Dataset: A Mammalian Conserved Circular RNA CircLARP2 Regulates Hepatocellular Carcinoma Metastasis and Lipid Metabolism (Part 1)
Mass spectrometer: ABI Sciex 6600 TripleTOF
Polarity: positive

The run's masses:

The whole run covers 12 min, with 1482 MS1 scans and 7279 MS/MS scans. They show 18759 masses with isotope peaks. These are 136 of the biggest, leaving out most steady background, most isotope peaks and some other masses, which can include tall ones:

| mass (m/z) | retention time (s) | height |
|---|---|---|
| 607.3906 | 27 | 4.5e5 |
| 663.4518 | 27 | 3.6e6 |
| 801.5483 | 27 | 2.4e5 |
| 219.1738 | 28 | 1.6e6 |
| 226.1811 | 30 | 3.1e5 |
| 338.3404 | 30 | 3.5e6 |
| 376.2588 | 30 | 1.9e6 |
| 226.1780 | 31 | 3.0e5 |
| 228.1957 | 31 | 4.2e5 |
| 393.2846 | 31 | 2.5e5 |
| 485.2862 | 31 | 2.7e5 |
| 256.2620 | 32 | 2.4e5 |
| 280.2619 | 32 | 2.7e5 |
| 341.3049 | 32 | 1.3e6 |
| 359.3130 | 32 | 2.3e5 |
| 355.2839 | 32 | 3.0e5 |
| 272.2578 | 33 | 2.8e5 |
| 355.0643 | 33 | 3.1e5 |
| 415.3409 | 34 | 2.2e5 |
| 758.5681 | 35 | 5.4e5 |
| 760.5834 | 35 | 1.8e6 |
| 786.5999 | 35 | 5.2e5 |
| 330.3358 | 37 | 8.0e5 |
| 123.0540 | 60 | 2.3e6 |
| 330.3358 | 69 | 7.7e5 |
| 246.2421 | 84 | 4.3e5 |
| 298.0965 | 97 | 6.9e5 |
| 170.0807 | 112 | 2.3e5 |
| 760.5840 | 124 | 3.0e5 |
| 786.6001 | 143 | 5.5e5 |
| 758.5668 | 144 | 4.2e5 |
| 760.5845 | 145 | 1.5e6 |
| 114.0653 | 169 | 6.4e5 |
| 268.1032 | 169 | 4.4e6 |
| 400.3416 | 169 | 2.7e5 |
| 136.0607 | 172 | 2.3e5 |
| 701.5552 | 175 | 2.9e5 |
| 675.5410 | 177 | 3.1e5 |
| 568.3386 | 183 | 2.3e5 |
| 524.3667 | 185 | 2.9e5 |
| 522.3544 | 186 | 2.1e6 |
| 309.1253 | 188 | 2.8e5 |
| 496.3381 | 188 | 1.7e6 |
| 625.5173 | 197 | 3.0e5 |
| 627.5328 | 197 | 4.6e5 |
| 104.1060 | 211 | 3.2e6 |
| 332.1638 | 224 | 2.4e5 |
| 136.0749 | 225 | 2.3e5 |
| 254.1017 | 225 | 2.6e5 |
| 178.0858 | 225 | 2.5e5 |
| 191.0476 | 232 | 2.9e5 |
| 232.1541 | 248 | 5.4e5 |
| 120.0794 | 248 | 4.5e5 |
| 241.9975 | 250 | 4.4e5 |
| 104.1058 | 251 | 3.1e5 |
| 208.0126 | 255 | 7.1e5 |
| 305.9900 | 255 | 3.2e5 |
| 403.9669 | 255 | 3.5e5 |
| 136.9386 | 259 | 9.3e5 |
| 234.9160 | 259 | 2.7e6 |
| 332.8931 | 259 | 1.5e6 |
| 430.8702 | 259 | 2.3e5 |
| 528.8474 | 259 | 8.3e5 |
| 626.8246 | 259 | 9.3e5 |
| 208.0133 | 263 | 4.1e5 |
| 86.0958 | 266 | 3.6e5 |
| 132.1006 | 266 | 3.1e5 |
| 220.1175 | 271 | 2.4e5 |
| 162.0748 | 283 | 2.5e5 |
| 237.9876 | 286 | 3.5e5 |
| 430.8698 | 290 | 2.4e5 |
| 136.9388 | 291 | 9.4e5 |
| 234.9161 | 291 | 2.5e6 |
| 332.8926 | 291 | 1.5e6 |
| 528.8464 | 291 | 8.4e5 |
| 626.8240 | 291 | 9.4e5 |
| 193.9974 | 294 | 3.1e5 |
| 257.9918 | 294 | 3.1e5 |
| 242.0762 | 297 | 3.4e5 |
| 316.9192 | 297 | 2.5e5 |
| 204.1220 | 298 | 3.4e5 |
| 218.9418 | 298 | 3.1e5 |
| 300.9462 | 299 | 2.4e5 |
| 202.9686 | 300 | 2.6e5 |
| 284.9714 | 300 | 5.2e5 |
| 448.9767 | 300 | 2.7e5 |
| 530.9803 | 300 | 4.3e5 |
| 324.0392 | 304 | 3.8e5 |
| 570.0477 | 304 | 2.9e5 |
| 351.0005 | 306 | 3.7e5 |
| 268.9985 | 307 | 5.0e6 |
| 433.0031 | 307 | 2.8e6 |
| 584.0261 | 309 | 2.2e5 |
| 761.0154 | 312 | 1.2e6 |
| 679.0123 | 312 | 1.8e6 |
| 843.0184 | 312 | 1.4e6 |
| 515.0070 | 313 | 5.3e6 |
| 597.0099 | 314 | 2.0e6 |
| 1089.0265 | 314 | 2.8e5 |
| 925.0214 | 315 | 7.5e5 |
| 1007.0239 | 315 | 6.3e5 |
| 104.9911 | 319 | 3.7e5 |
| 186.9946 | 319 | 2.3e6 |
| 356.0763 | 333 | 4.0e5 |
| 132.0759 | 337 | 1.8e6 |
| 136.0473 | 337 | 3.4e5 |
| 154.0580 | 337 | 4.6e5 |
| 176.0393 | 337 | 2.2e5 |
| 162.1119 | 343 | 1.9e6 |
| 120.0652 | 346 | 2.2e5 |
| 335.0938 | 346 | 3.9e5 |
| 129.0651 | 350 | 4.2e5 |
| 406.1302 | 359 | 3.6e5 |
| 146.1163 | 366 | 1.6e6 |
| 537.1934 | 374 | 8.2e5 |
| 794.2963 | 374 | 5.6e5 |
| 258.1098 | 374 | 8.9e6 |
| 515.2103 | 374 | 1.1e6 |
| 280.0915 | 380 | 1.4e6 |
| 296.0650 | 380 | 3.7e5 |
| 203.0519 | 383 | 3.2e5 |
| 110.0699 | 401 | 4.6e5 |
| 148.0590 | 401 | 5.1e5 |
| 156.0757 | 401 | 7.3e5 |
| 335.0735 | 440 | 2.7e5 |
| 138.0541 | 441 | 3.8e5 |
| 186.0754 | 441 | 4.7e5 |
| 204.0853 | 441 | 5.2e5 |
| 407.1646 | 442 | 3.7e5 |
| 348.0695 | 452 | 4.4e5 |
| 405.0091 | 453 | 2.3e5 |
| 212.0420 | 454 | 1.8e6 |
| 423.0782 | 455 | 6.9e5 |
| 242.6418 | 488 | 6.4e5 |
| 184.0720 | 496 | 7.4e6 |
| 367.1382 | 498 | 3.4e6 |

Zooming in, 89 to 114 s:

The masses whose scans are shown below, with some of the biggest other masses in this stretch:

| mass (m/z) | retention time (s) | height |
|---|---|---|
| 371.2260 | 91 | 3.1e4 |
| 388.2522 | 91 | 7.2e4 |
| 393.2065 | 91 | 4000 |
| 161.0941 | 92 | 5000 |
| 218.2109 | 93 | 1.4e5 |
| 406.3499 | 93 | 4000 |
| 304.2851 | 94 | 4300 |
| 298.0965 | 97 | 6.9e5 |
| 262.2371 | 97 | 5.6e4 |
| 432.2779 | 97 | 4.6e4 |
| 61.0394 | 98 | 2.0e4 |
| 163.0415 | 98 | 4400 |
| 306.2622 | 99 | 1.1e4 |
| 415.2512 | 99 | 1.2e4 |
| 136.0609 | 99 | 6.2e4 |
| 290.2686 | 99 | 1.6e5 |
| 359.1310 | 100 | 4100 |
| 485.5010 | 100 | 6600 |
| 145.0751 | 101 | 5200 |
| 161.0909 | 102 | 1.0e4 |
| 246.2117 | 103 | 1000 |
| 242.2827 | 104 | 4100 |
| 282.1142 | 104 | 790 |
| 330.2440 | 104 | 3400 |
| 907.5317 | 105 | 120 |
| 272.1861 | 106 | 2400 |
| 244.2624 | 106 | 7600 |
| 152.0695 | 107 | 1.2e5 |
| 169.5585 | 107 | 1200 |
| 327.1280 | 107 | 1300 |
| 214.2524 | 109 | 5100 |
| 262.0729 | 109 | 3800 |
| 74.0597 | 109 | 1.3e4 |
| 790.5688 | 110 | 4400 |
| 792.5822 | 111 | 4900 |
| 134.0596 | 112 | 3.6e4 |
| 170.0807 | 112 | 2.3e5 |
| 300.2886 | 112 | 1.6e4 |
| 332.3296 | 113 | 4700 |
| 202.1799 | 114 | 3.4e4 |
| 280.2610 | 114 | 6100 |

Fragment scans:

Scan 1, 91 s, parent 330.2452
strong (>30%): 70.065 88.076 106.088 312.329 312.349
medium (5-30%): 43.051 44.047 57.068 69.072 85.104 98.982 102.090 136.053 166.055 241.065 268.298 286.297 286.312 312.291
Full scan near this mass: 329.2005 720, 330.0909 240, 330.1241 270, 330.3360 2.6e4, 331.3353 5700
By mass alone: 88.076 C4H10NO+, 70.065 C4H8N+. Commonly read as 70.065 (proline immonium), though other structures fit. No confident formula. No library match.

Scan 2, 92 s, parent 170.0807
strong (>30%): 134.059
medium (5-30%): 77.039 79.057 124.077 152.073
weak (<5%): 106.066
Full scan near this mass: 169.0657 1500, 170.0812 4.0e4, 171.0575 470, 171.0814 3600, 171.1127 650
Putatively pyridoxine (C8H11NO3, [M+H]+): Cc1ncc(CO)c(CO)c1O A positional isomer or stereoisomer could give the same spectrum.
Peak formulas, by exact mass: 77.039: C6H5+ (loss of C2H7NO3); 106.066: C7H8N+ (loss of CH2O2 + H2O); 124.077: C7H10NO+ (loss of CH2O2); 134.059: C8H8NO+ (loss of 2 H2O)

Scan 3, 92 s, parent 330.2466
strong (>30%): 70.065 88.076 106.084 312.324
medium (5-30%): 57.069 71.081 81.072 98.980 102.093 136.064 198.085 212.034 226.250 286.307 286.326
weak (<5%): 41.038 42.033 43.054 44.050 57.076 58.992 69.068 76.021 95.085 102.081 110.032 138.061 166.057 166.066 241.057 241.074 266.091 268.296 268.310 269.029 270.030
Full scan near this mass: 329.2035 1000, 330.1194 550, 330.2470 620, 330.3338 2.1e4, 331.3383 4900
By mass alone: 102.093 C5H12NO+, 88.076 C4H10NO+, 70.065 C4H8N+, 57.069 C4H9+. Commonly read as 70.065 (proline immonium), though other structures fit. No confident formula. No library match. The spectrum may be mixed.

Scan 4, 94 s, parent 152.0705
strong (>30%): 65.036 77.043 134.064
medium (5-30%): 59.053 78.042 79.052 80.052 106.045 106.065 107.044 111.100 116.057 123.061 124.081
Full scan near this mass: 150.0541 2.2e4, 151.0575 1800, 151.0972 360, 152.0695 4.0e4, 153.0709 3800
Elutes with scan 2, and together they fit one molecule, C8H11NO3, as [M+H]+ there and [M+H-H2O]+ here. The ion is then C8H10NO2+.

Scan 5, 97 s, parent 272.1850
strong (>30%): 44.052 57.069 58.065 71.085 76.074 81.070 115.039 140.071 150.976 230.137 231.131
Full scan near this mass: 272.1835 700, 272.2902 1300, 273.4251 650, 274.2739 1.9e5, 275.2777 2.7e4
Best ion formula, uncertain: C14H26NO4+. A better scan would help confirm this. (p = 0.79) The spectrum may be mixed.
Peak formulas, by exact mass: 57.069: C4H9+; 58.065: C3H8N+; 71.085: C5H11+; 81.070: C6H9+; 115.039: C5H7O3+; 140.071: C7H10NO2+; 230.137: C11H20NO4+ (loss of C3H6)

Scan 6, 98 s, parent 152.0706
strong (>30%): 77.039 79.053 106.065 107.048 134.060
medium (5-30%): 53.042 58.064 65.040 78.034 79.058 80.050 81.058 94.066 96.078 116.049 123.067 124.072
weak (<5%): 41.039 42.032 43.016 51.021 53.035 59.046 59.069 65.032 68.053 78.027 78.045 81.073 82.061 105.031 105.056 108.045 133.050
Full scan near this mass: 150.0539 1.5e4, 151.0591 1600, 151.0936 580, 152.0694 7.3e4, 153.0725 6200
Elutes with scan 2, and the two masses fit one molecule, C8H11NO3, as [M+H]+ there and [M+H-H2O]+ here. That would make the ion C8H10NO2+.
Peak formulas, by exact mass: 41.039: C3H5+; 42.032: C2H4N+; 51.021: C4H3+; 77.039: C6H5+ (loss of C2H5NO2); 78.034: C5H4N+ (loss of C3H6O2); 79.053: C6H7+ (loss of C2H3NO2); 80.050: C5H6N+ (loss of C3H4O2); 94.066: C6H8N+ (loss of C2H2O2); 106.065: C7H8N+ (loss of CH2O2); 107.048: C7H7O+ (loss of CH3NO); 108.045: C6H6NO+ (loss of C2H4O); 116.049: C8H6N+ (loss of 2 H2O); 134.060: C8H8NO+ (loss of H2O)

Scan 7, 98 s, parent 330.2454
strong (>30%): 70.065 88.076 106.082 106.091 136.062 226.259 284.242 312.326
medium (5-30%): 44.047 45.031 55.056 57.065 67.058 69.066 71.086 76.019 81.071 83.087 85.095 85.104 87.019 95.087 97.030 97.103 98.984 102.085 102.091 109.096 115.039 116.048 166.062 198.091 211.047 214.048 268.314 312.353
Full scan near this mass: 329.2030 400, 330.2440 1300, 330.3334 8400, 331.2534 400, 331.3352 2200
Precursor loses CH2O2 to 284.242. By mass alone: 115.039 C5H7O3+, 97.030 C5H5O2+, 95.087 C7H11+, 88.076 C4H10NO+, 81.071 C6H9+, 71.086 C5H11+, 70.065 C4H8N+. Commonly read as 70.065 (proline immonium), though other structures fit. No confident formula. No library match. The spectrum may be mixed.

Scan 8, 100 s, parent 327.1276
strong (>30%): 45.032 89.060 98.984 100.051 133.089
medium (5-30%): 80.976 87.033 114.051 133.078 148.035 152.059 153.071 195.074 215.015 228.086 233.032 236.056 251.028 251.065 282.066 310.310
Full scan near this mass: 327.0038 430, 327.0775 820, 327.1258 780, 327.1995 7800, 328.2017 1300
By mass alone: 89.060 C4H9O2+, 45.032 C2H5O+. Commonly read as 89.060 (polyethylene glycol unit), though other structures fit. No confident formula. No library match. The spectrum may be mixed.

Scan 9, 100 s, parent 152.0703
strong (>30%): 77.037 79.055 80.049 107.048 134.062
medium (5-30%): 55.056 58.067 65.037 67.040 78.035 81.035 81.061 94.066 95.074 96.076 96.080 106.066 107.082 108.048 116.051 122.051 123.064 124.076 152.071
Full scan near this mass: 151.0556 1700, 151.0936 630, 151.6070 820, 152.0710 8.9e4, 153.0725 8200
Elutes with scan 2, and together they fit one molecule, C8H11NO3, as [M+H]+ there and [M+H-H2O]+ here. The ion is then C8H10NO2+.

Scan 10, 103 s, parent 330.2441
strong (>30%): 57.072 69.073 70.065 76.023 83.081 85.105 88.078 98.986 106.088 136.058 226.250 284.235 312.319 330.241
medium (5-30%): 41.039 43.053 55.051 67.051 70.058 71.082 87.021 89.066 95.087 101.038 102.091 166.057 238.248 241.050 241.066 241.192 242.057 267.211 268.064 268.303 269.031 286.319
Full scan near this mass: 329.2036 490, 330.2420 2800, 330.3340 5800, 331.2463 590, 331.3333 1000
By mass alone: 95.087 C7H11+, 70.065 C4H8N+, 41.039 C3H5+. Commonly read as 70.065 (proline immonium), though other structures fit. No confident formula. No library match. The spectrum may be mixed.

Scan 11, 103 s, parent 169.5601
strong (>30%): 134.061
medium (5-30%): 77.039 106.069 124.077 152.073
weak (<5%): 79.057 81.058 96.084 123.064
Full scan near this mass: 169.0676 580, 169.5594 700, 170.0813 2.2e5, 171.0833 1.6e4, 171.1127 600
No confident formula. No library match. The spectrum may be mixed.

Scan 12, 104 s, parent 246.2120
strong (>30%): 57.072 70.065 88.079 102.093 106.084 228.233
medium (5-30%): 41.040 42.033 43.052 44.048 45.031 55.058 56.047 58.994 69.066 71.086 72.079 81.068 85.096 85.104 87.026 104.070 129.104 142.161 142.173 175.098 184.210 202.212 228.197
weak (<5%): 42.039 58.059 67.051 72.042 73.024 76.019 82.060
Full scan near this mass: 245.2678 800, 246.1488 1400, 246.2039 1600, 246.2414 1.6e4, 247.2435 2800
By mass alone: 42.033 C2H4N+, 41.040 C3H5+. No confident formula. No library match.

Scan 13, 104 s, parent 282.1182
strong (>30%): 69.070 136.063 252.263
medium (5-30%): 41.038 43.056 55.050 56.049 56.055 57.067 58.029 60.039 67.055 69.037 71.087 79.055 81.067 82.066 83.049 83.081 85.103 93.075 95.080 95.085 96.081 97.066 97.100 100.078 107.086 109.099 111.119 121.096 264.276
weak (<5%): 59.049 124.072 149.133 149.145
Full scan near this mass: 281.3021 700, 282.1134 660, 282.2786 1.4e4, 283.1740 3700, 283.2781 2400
By mass alone: 121.096 C4H13N2O2+, 107.086 C8H11+, 97.100 C7H13+, 97.066 C6H9O+, 96.081 C6H10N+, 82.066 C5H8N+, 79.055 C6H7+, 69.070 C5H9+, 67.055 C5H7+, 58.029 C2H4NO+, 56.049 C3H6N+, 41.038 C3H5+. No confident formula. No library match.

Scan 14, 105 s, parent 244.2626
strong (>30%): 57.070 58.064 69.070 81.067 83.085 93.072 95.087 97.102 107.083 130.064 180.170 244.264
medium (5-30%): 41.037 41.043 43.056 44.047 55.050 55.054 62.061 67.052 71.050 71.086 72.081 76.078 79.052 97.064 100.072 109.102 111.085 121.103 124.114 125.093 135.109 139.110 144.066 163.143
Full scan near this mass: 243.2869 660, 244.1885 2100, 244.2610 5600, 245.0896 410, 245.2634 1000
Best ion formula, uncertain: C15H34NO+. The call may need more than this one scan.

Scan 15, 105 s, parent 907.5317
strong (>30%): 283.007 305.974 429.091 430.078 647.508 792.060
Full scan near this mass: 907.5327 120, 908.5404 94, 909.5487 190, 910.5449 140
Best ion formula, uncertain: C49H80O13P+. (p = 0.59)

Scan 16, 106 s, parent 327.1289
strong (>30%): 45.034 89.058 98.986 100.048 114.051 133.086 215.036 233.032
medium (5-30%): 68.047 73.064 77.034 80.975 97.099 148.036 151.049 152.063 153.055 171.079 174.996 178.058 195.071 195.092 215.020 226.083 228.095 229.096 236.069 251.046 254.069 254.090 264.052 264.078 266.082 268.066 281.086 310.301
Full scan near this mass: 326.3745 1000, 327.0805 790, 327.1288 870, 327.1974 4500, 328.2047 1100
By mass alone: 45.034 C2H5O+. No confident formula. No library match. The spectrum may be mixed.

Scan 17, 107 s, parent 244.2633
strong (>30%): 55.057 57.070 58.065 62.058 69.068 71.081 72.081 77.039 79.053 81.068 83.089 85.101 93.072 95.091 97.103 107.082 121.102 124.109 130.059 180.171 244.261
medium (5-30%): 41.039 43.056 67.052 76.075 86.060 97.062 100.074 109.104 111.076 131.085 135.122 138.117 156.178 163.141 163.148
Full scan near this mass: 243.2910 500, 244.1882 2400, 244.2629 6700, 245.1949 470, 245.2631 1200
Best ion formula, uncertain: C15H34NO+. The call may need more than this one scan. Much of the strong signal is not assigned to this ion.

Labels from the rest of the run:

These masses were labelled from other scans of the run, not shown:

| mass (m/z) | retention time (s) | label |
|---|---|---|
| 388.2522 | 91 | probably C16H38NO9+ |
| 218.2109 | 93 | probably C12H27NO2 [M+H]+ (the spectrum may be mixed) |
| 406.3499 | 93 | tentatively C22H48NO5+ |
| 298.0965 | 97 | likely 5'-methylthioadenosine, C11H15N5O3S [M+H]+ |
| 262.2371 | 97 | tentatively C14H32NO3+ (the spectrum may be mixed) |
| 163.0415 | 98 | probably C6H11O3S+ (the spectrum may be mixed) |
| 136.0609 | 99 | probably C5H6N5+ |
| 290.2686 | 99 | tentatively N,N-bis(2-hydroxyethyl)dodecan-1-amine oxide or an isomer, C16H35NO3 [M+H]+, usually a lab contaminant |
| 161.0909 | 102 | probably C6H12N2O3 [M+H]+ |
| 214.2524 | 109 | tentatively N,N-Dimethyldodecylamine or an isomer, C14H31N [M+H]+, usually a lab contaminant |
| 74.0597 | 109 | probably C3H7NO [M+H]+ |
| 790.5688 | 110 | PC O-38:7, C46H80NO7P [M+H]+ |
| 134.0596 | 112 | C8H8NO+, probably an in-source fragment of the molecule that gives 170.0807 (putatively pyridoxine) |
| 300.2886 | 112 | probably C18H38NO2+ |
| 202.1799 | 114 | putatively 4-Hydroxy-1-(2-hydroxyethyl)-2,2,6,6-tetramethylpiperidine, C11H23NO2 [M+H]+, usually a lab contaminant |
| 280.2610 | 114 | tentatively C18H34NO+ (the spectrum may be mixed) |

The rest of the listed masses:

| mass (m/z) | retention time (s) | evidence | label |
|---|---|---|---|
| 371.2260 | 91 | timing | probably [M+H]+ of the molecule that gives 388.2522 (C16H34O9) |
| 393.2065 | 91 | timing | probably [M+Na]+ of the molecule that gives 388.2522 (C16H34O9) |
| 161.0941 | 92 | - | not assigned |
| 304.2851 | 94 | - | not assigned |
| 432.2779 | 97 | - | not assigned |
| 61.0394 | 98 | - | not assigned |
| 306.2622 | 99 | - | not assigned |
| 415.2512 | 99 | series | likely an ethoxylated polymer, one of a series with steps of C2H4O |
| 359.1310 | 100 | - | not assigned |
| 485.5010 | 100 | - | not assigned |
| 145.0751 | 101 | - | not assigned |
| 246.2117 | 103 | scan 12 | not assigned |
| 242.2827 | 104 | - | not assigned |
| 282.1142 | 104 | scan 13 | not assigned |
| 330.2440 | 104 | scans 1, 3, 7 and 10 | not assigned |
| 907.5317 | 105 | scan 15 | tentatively C49H80O13P+ |
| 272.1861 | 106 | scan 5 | tentatively C14H26NO4+ (the spectrum may be mixed) |
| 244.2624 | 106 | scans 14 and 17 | tentatively C15H34NO+ |
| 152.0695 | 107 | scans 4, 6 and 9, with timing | probably [M+H-H2O]+ of the molecule that gives 170.0807 (putatively pyridoxine) |
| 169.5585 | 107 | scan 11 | not assigned |
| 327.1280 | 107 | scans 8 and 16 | not assigned |
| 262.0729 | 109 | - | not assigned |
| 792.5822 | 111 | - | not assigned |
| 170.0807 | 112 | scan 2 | putatively pyridoxine, C8H11NO3 [M+H]+ |
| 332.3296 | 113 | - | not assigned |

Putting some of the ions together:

- At 91 s, 3 masses probably come from one molecule, C16H34O9: 388.2522 [M+NH4]+, 371.2260 [M+H]+ and 393.2065 [M+Na]+.
- At 112 s, 3 masses probably come from one molecule, putatively pyridoxine (C8H11NO3): 170.0807 [M+H]+, 152.0695 [M+H-H2O]+ and 134.0596 fragment.